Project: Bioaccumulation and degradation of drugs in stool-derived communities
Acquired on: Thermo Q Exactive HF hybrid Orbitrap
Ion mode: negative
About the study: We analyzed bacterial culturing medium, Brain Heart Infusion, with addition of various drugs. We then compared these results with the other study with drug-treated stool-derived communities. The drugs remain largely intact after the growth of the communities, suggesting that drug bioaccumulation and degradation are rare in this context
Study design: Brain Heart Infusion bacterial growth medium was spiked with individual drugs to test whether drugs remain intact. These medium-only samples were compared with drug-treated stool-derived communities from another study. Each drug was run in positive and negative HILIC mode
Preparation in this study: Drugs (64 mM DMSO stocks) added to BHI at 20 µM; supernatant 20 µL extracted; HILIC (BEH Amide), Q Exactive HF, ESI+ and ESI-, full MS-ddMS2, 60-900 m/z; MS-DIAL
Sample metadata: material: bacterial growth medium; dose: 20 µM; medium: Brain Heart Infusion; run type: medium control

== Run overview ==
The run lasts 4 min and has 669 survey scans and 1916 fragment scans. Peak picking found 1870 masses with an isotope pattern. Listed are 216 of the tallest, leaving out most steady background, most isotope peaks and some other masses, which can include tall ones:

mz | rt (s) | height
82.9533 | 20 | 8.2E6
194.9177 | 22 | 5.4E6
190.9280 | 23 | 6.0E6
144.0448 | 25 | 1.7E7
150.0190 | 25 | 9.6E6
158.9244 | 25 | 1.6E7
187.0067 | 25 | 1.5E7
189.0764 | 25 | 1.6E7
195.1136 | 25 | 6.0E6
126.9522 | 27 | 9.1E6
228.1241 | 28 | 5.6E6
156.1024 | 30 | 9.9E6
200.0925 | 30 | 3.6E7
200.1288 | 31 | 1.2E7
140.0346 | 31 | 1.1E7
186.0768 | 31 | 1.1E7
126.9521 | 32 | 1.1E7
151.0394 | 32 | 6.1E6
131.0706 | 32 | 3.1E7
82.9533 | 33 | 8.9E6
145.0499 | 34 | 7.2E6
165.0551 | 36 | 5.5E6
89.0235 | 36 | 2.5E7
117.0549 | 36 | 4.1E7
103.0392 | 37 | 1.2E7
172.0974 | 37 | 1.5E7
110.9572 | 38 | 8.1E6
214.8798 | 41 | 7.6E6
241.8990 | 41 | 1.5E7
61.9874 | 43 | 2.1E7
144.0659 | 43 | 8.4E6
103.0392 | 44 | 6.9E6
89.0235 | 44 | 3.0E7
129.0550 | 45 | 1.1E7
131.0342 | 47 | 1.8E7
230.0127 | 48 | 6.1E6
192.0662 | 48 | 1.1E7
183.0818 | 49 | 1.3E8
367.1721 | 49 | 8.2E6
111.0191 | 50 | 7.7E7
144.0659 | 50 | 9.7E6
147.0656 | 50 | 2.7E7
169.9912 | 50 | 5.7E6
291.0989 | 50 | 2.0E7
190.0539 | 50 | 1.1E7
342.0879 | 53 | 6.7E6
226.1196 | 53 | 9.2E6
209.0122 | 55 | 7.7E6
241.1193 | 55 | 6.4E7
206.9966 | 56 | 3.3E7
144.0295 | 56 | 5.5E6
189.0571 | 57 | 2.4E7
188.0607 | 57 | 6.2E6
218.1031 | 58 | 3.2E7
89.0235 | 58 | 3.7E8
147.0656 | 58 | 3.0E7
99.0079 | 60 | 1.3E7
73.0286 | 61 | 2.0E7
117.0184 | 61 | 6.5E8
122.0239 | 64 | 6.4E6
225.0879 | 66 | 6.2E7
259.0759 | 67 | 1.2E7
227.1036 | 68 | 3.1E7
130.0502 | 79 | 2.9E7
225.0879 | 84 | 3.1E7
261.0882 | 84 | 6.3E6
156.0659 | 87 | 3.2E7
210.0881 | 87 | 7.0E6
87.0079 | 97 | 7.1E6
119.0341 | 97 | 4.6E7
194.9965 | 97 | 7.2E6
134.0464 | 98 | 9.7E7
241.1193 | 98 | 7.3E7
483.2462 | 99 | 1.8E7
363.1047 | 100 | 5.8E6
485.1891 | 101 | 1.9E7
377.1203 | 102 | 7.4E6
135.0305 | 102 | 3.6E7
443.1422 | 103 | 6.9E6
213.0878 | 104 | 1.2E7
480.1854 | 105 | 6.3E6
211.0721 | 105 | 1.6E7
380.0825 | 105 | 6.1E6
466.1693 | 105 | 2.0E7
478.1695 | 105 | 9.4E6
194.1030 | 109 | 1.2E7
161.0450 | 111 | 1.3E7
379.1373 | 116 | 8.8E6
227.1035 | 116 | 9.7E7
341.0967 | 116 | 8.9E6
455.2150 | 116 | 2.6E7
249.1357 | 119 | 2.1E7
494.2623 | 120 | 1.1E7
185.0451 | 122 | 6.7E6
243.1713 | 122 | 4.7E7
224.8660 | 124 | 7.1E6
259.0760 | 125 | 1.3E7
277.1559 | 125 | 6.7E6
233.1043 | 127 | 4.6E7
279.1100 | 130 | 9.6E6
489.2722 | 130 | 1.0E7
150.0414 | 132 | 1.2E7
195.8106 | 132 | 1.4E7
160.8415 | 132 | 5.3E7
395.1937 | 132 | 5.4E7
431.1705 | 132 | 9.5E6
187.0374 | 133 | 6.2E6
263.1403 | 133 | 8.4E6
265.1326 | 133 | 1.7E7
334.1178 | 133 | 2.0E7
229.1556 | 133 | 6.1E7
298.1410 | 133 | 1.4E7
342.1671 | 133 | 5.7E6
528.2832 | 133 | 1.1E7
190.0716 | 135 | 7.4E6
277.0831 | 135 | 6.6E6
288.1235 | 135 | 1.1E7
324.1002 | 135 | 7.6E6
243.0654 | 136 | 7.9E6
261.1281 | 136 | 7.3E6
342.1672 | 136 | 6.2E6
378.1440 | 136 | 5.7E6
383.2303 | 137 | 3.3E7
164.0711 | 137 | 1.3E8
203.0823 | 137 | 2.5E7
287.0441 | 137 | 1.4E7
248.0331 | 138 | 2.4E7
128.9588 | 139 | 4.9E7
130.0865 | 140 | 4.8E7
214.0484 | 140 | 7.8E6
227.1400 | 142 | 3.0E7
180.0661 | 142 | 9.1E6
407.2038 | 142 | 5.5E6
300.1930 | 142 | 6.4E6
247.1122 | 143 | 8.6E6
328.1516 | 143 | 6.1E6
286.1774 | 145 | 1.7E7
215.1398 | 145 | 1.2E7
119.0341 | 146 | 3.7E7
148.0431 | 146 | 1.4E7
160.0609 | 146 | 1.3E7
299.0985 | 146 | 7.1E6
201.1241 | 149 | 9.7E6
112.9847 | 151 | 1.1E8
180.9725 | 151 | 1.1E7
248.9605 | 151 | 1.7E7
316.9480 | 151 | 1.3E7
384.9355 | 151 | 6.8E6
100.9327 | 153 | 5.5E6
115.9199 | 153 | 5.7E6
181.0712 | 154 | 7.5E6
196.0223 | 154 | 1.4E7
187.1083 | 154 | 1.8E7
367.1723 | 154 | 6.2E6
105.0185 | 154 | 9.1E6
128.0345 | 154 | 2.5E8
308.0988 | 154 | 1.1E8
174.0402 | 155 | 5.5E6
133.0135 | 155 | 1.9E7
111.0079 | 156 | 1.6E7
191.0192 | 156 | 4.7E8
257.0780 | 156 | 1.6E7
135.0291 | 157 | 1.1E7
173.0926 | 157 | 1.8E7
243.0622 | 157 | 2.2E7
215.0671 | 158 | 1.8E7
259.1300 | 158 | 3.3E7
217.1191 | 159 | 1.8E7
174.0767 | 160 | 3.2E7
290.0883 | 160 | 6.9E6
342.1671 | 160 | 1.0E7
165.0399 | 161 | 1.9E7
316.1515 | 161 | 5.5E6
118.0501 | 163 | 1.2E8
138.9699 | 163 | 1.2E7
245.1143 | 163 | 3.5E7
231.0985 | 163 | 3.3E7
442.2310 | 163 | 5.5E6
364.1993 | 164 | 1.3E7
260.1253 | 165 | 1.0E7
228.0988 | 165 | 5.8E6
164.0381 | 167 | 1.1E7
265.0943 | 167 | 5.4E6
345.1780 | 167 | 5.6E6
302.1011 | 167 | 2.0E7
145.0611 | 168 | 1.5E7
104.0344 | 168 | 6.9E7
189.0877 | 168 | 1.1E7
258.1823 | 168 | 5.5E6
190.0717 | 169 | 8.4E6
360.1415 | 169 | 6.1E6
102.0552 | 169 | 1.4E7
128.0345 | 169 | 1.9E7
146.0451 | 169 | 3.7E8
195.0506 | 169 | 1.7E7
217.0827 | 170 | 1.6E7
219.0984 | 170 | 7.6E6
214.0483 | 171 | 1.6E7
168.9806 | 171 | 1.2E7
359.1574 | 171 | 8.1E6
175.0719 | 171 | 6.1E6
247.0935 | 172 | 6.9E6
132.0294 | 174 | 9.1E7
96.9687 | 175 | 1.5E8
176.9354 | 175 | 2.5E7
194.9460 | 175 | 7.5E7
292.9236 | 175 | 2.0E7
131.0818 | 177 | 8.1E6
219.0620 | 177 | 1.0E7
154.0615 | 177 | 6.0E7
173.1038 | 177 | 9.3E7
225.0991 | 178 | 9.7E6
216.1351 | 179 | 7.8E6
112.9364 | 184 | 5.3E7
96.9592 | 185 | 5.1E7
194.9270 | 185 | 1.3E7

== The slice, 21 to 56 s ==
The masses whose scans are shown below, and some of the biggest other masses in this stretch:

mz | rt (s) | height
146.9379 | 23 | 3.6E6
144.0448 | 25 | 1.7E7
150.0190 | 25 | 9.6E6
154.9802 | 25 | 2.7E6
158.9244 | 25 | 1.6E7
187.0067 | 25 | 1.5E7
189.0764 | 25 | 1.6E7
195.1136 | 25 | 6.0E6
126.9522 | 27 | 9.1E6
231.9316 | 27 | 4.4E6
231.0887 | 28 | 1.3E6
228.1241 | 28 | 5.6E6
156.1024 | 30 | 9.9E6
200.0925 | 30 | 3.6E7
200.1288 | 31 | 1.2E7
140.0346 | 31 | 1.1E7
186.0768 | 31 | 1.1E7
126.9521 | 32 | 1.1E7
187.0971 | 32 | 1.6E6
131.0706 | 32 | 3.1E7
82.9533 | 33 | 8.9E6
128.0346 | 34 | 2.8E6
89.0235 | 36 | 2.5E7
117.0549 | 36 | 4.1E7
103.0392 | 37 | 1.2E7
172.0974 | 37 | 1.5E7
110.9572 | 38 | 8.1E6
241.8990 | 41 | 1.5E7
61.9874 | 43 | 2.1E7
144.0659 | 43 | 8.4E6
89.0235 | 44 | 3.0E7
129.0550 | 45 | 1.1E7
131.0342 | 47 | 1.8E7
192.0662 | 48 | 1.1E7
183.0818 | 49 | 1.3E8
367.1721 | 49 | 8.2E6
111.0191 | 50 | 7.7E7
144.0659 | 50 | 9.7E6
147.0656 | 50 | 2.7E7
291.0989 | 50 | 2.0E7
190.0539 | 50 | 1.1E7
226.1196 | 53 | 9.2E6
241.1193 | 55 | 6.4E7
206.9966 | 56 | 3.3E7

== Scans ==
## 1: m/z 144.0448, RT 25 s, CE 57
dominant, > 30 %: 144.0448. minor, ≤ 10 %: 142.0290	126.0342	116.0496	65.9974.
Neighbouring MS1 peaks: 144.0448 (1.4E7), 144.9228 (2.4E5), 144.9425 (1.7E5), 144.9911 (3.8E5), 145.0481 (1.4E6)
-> Ion C9H6NO-, likely [M-H]- of C9H7NO; structure open.
Peak formulas, by exact mass:
- 65.9974 = C3NO- (C6H6 lost)
- 116.0496 = C8H6N- (CO lost)
- 144.0448 = C9H6NO- (precursor)

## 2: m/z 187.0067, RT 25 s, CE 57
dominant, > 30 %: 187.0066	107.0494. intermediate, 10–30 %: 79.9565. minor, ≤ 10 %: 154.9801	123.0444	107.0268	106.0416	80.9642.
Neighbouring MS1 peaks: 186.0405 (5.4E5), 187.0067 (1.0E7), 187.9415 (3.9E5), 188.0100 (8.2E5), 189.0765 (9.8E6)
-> Composition C7H7O4S-; not identified further. Class: Organic sulfuric acids and derivatives.
Peak formulas, by exact mass:
- 107.0494 = C7H7O- (SO3 lost)
- 187.0066 = C7H7O4S- (precursor)

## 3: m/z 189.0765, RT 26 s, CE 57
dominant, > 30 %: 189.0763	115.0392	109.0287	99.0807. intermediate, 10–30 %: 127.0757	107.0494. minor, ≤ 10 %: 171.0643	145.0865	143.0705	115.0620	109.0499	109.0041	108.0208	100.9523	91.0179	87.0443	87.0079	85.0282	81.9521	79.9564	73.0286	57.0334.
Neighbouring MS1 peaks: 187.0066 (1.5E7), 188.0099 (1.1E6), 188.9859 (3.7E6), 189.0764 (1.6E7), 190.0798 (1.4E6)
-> Composition C8H13O5-; not identified further.
Peak formulas, by exact mass:
- 73.0286 = C3H5O2-
- 87.0079 = C3H3O3-
- 99.0807 = C6H11O- (C2H2O4 lost)
- 107.0494 = C7H7O-
- 109.0287 = C6H5O2-
- 115.0392 = C5H7O3- (C3H6O2 lost)
- 127.0757 = C7H11O2- (CH2O3 lost)
- 189.0763 = C8H13O5- (precursor)

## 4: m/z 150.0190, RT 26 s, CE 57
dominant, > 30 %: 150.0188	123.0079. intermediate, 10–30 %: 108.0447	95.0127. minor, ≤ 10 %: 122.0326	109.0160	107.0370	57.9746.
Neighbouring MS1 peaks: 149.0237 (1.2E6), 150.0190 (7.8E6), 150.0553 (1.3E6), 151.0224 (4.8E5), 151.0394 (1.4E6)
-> Best ion formula, uncertain: C7H4NO3-.
Peak formulas, by exact mass:
- 95.0127 = C5H3O2- (C2HNO lost)
- 150.0188 = C7H4NO3- (precursor)
Ranked candidates for C7H5NO3 [M-H]-:
- N-(3,6-dioxocyclohexa-1,4-dien-1-yl)formamide, O=CNC1=CC(=O)C=CC1=O: 7%
- 1,3-benzoxazole-4,7-diol, Oc1ccc(O)c2ocnc12: 6%
- O=CNC1=CC(=O)C(=O)C=C1 (in silico): 5%
- 1,3-benzoxazole-6,7-diol, Oc1ccc2ncoc2c1O: 3%
- something else: 79%

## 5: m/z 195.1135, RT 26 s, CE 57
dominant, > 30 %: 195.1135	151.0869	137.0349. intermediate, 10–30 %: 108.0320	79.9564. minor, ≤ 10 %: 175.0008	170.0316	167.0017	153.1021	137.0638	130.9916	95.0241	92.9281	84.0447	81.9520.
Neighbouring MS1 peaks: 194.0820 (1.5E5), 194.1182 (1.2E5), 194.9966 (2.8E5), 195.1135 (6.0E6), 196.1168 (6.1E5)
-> Ion C10H15N2O2-, likely [M-H]- of C10H16N2O2; structure open.
Peak formulas, by exact mass:
- 95.0241 = C4H3N2O-
- 137.0349 = C6H5N2O2- (C4H10 lost)
- 151.0869 = C8H11N2O- (C2H4O lost)
- 195.1135 = C10H15N2O2- (precursor)
Ranked candidates for C10H16N2O2 [M-H]-:
- CC(C)Cc1ncc(C(C)O)[nH]c1=O (in silico): 13%
- CCC(C)c1ncc(C(C)O)[nH]c1=O (in silico): 5%
- CC(C)Cc1cnc(C(C)O)c(=O)[nH]1 (in silico): 4%
- something else: 78%

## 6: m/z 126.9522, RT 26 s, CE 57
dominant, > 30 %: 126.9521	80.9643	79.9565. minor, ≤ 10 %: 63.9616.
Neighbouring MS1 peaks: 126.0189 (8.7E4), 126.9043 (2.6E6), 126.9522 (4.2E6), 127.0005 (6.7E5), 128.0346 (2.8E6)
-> Ion CH3O3S2-, likely [M-H]- of CH4O3S2; structure open.
Peak formulas, by exact mass:
- 80.9643 = HO3S- (CH2S lost)
- 126.9521 = CH3O3S2- (precursor)
Ranked candidates for CH4O3S2 [M-H]-:
- sulfanylmethanesulfonic acid, O=S(=O)(O)CS: 38%
- sulfosulfanylmethane, CSS(=O)(=O)O: 37%
- something else: 25%

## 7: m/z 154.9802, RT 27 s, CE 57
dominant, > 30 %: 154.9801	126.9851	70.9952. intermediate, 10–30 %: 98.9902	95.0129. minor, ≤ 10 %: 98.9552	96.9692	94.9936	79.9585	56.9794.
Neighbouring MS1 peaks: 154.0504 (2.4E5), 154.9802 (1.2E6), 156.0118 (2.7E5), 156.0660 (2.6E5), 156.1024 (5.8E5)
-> Ion C6H3O3S-, likely [M-H]- of C6H4O3S; structure open.
Peak formulas, by exact mass:
- 56.9794 = C2HS- (C4H2O3 lost)
- 70.9952 = C3H3S- (C3O3 lost)
- 95.0129 = C5H3O2- (COS lost)
- 98.9902 = C4H3OS- (C2O2 lost)
- 126.9851 = C5H3O2S- (CO lost)
- 154.9801 = C6H3O3S- (precursor)
Ranked candidates for C6H4O3S [M-H]-:
- 2-hydroxy-6-sulfanylcyclohexa-2,5-diene-1,4-dione, O=C1C=C(O)C(=O)C(S)=C1: 19%
- 2-hydroxy-3-sulfanylcyclohexa-2,5-diene-1,4-dione, O=C1C=CC(=O)C(S)=C1O: 19%
- thieno[3,2-b]furan-2,5-diol, Oc1cc2sc(O)cc2o1: 4%
- something else: 58%

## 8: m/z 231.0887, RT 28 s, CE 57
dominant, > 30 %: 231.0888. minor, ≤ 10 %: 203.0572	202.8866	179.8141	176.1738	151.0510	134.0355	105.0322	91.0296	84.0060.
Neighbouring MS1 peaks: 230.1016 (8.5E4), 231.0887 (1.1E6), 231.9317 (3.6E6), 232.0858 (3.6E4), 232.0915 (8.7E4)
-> Composition C11H11N4O2-; not identified further.
Peak formulas, by exact mass:
- 91.0296 = C5H3N2-
- 134.0355 = C6H4N3O- (C5H7NO lost)
- 151.0510 = C7H7N2O2- (C4H4N2 lost)
- 203.0572 = C9H7N4O2- (C2H4 lost)
- 231.0888 = C11H11N4O2- (precursor)
Ranked candidates for C11H12N4O2 [M-H]-:
- O=C1NC(=Cc2c[nH]cn2)C(=O)N2CCCC12 (in silico): 11%
- something else: 89%

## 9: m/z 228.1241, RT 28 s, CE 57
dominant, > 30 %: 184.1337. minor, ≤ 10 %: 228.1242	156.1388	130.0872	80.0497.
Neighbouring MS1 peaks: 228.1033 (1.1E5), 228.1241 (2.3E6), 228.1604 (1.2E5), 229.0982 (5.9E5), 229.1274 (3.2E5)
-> Ion C11H18NO4-, likely [M-H]- of C11H19NO4; structure open.
Peak formulas, by exact mass:
- 130.0872 = C6H12NO2- (C5H6O2 lost)
- 156.1388 = C9H18NO- (C2O3 lost)
- 184.1337 = C10H18NO2- (CO2 lost)
- 228.1242 = C11H18NO4- (precursor)

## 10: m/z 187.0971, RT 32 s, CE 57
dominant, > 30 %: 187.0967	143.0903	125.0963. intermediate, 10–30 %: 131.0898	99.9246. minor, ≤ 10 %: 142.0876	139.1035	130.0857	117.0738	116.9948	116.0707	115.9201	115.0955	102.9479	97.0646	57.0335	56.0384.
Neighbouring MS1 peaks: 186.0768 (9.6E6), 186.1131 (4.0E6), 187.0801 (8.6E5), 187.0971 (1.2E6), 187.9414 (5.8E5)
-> Likely Azelaic acid, O=C(O)CCCCCCCC(=O)O (C9H16O4, [M-H]-). The spectrum may be mixed.
Peak formulas, by exact mass:
- 57.0335 = C3H5O-
- 97.0646 = C6H9O- (C3H6O3 lost)
- 125.0963 = C8H13O- (CH2O3 lost)
- 187.0967 = C9H15O4- (precursor)
Ranked candidates for C9H16O4 [M-H]-:
- Azelaic acid, O=C(O)CCCCCCCC(=O)O: 71%
- 3,4-dimethylheptanedioic acid, CC(CCC(=O)O)C(C)CC(=O)O: 8%
- 3-ethylheptanedioic acid, CCC(CCCC(=O)O)CC(=O)O: 7%
- something else: 14%

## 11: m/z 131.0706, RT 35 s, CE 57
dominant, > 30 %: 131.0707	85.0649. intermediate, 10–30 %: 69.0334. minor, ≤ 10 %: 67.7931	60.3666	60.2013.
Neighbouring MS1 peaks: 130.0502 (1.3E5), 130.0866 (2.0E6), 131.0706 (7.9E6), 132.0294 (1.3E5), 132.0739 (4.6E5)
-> Composition C6H11O3-; not identified further.
Peak formulas, by exact mass:
- 69.0334 = C4H5O- (C2H6O2 lost)
- 85.0649 = C5H9O- (CH2O2 lost)
- 131.0707 = C6H11O3- (precursor)

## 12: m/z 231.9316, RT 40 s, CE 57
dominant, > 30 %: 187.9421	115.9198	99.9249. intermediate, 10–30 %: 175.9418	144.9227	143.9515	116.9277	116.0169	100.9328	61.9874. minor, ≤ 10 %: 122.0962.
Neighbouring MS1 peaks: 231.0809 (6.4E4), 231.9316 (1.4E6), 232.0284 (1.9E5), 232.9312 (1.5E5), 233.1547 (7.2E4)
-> Reads as inorganic or metal-containing ion.

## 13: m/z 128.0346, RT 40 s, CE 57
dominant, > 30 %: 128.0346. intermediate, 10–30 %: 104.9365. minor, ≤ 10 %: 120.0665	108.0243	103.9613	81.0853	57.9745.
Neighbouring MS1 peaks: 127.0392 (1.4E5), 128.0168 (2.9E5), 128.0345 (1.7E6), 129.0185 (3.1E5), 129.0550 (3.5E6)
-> Best ion formula, uncertain: C5H6NO3-. This scan alone may not settle the call.

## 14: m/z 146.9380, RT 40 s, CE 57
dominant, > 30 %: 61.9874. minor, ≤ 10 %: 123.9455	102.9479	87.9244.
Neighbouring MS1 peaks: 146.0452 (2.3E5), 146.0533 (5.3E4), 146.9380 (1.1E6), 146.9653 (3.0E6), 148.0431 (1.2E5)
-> Reads as inorganic or metal-containing ion. This scan alone may not settle the call. The spectrum may be mixed.

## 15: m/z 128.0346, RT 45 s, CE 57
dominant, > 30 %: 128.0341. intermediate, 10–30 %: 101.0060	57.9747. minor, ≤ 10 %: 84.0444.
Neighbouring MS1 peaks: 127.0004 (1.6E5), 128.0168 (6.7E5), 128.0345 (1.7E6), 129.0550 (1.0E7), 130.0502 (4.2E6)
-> Best ion formula, uncertain: C5H6NO3-. This scan alone may not settle the call.

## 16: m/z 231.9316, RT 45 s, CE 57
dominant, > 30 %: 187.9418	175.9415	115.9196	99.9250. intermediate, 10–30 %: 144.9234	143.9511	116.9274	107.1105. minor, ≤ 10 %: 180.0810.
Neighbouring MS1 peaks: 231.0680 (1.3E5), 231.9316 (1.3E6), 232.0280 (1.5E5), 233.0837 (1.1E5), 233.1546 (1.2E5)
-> Reads as inorganic or metal-containing ion.

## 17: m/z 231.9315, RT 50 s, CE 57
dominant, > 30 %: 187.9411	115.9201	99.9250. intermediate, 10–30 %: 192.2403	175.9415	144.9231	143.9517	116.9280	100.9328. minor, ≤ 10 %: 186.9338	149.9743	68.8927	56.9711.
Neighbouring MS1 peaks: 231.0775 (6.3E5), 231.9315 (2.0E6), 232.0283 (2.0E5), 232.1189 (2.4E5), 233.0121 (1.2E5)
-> Reads as inorganic or metal-containing ion.

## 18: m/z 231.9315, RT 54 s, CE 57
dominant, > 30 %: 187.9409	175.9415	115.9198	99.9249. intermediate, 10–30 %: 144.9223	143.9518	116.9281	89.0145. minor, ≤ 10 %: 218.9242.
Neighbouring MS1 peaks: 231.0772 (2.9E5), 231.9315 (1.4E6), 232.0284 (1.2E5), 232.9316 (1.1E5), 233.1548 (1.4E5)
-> Reads as inorganic or metal-containing ion.

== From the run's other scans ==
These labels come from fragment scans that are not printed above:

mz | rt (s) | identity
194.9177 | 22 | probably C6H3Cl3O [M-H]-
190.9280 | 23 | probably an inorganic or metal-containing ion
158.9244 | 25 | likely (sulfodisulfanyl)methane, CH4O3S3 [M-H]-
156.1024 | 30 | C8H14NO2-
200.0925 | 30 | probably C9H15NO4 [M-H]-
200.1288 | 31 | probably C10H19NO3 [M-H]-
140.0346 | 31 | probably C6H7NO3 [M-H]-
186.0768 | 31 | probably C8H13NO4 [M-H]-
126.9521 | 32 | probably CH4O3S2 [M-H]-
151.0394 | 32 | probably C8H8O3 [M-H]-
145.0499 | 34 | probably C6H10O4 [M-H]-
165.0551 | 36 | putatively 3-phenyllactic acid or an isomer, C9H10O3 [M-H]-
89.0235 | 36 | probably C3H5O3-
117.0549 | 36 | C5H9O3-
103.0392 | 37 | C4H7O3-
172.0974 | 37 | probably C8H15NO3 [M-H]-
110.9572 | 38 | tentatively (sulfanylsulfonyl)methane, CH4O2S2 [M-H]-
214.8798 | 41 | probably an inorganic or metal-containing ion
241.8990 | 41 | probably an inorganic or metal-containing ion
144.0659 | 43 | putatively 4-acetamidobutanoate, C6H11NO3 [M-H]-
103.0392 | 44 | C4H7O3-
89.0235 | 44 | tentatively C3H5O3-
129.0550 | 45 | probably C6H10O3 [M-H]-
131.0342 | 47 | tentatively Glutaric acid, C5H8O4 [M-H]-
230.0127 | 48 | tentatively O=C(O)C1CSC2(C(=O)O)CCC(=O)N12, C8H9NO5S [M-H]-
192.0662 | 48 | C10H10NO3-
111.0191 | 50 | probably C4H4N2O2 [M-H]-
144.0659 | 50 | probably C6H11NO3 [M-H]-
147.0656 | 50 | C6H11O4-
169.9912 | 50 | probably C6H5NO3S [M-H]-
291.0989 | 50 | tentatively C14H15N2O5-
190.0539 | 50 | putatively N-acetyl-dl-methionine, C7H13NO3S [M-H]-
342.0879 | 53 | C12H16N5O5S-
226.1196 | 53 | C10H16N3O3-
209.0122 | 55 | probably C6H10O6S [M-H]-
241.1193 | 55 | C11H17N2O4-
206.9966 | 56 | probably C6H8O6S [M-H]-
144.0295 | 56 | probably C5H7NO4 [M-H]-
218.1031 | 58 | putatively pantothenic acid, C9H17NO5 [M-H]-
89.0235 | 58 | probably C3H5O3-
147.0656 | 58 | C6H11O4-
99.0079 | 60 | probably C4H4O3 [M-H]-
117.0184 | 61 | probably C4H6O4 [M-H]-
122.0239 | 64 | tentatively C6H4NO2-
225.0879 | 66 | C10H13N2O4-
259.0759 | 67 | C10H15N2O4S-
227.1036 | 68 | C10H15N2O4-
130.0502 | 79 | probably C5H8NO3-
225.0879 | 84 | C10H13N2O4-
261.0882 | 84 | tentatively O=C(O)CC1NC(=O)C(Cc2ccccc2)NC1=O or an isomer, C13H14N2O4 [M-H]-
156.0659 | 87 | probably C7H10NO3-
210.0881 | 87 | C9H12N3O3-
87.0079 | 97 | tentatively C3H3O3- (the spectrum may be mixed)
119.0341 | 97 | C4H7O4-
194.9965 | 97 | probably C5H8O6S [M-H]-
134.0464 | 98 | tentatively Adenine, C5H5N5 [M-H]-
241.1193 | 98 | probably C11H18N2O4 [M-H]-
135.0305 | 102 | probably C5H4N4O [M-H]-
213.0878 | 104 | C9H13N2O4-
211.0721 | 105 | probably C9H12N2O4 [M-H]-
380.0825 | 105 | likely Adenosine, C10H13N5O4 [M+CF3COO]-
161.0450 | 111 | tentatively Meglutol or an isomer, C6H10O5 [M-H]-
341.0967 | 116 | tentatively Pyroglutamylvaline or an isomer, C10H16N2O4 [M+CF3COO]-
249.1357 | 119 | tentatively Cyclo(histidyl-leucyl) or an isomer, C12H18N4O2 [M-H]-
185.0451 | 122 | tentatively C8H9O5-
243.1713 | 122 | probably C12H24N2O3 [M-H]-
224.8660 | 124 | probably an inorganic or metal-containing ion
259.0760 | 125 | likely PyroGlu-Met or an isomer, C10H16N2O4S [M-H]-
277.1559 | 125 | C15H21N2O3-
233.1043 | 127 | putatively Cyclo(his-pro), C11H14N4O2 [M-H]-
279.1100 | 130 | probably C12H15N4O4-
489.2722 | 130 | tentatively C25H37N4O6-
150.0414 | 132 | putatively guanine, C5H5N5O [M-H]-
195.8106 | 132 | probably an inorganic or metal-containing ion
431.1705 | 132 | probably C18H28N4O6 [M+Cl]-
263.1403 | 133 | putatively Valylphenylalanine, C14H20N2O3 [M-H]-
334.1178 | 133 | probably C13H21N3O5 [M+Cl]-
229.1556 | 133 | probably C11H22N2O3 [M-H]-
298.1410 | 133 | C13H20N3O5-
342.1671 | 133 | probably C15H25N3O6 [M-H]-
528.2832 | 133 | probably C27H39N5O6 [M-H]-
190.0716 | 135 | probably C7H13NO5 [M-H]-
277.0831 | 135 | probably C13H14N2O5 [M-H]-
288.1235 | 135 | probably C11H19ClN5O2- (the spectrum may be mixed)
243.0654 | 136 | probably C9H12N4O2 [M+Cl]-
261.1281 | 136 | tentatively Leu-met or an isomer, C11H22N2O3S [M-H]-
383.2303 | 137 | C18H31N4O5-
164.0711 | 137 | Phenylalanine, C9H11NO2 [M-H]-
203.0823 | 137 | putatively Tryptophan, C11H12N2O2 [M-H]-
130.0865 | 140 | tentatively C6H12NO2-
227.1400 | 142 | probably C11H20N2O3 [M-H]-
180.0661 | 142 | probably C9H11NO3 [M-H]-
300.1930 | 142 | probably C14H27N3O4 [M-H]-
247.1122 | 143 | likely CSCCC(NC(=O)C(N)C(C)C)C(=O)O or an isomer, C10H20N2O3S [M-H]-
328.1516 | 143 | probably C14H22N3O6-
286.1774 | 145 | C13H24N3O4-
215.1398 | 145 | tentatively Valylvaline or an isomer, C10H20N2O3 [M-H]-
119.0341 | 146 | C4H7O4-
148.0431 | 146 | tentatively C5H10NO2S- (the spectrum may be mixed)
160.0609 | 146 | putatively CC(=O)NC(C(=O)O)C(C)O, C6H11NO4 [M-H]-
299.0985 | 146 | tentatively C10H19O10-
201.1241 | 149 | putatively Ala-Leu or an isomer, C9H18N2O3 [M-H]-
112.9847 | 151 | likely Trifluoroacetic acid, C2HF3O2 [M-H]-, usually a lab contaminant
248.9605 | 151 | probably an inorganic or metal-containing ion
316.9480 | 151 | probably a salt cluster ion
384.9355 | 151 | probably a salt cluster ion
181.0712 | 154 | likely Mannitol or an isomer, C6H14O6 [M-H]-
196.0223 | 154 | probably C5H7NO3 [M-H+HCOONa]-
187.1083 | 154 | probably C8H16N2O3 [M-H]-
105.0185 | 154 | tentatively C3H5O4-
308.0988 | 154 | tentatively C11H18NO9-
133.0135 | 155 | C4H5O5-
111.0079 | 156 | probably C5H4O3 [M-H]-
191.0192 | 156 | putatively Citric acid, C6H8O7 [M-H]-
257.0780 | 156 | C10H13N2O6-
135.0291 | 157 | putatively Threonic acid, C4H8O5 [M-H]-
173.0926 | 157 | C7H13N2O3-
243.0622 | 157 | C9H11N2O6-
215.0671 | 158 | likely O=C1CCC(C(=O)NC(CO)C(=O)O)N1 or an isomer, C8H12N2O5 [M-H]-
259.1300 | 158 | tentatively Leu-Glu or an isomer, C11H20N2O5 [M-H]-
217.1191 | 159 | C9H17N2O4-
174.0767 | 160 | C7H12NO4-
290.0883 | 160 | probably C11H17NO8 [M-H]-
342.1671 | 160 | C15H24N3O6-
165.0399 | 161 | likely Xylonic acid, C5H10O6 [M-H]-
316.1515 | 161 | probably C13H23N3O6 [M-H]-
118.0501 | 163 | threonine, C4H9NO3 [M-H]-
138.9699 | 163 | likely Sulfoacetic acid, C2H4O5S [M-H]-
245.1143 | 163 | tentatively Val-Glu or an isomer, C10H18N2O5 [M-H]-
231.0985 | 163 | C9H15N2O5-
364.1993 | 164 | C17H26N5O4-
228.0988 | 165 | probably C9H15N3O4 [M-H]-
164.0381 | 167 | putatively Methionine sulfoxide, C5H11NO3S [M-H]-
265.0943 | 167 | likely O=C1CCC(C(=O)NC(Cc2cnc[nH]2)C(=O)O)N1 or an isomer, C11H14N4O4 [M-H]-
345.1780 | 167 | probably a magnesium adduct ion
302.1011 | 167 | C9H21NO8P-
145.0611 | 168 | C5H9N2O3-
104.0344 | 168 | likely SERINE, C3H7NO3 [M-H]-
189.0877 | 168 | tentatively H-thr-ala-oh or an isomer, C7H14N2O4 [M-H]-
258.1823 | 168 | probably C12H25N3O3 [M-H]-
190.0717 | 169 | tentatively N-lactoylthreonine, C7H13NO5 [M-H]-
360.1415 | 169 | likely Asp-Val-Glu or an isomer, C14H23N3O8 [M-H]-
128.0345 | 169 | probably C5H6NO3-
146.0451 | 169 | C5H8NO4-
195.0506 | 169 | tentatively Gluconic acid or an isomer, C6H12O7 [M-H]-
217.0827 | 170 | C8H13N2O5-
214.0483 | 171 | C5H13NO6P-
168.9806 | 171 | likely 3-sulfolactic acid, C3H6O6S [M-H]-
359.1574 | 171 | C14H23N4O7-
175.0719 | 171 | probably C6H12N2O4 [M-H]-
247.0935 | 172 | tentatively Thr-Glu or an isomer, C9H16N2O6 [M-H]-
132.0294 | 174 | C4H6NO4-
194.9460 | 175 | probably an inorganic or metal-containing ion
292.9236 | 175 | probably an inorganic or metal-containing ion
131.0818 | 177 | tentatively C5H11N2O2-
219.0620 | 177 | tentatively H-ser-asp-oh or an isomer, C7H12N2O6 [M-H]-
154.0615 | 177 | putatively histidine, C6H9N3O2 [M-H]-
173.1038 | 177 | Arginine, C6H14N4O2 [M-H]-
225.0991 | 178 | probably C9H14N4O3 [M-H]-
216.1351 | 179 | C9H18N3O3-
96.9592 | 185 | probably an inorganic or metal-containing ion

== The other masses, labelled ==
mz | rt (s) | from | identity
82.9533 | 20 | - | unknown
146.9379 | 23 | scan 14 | probably an inorganic or metal-containing ion
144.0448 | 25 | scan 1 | probably C9H7NO [M-H]-
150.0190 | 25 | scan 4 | tentatively C7H4NO3-
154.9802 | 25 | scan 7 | probably C6H4O3S [M-H]-
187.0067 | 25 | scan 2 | C7H7O4S-
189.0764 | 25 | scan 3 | C8H13O5-
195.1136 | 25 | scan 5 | probably C10H16N2O2 [M-H]-
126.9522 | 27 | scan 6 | probably CH4O3S2 [M-H]-
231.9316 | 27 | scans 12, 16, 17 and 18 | probably an inorganic or metal-containing ion
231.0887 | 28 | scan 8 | C11H11N4O2-
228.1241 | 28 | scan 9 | probably C11H19NO4 [M-H]-
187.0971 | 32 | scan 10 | likely Azelaic acid, C9H16O4 [M-H]- (the spectrum may be mixed)
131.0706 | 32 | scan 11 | C6H11O3-
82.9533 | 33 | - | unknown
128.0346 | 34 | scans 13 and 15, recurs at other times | tentatively C5H6NO3- (perhaps background, or a peak's tail)
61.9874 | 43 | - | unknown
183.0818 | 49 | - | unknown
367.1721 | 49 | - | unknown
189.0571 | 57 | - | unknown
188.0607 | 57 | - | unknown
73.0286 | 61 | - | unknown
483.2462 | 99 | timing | probably [2M-H]- of the molecule that gives 241.1193 (C11H18N2O4)
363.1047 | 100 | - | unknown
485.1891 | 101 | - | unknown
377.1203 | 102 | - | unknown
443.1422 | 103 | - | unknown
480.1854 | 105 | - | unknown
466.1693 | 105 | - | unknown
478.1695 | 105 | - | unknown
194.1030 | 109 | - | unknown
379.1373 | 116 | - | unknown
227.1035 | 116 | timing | probably [M-H]- of the molecule that gives 341.0967 (tentatively Pyroglutamylvaline or an isomer)
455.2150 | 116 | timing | probably [2M-H]- of the molecule that gives 341.0967 (tentatively Pyroglutamylvaline or an isomer)
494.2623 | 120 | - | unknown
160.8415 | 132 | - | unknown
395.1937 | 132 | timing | probably [M-H]- of the molecule that gives 431.1705 (C18H28N4O6)
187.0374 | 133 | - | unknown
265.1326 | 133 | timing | probably [M+Cl]- of the molecule that gives 229.1556 (C11H22N2O3)
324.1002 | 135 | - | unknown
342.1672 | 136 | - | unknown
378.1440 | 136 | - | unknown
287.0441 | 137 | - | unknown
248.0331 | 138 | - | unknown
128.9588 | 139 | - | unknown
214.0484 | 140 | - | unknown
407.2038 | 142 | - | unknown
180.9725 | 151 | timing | probably [M-H+HCOONa]- of the molecule that gives 112.9847 (likely Trifluoroacetic acid), usually a lab contaminant
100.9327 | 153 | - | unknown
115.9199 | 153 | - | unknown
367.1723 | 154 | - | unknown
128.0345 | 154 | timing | probably [M-H]- of the molecule that gives 196.0223 (C5H7NO3)
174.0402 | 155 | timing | probably [M+HCOO]- of the molecule that gives 196.0223 (C5H7NO3)
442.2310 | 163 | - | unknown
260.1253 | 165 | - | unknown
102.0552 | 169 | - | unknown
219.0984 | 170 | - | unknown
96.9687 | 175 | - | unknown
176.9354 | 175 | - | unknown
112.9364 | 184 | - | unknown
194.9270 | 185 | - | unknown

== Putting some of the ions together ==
- At 98 s, 2 masses probably come from one molecule, C11H18N2O4: 241.1193 [M-H]- and 483.2462 [2M-H]-.
- At 116 s, 3 masses probably come from one molecule, tentatively Pyroglutamylvaline or an isomer (C10H16N2O4): 341.0967 [M+CF3COO]-, 227.1035 [M-H]- and 455.2150 [2M-H]-.
- At 132 s, 2 masses probably come from one molecule, C18H28N4O6: 431.1705 [M+Cl]- and 395.1937 [M-H]-.
- At 133 s, 2 masses probably come from one molecule, C11H22N2O3: 229.1556 [M-H]- and 265.1326 [M+Cl]-.
- At 151 s, 2 masses probably come from one molecule, likely Trifluoroacetic acid (C2HF3O2), usually a lab contaminant: 112.9847 [M-H]- and 180.9725 [M-H+HCOONa]-.
- At 154 s, 3 masses probably come from one molecule, C5H7NO3: 196.0223 [M-H+HCOONa]-, 128.0345 [M-H]- and 174.0402 [M+HCOO]-.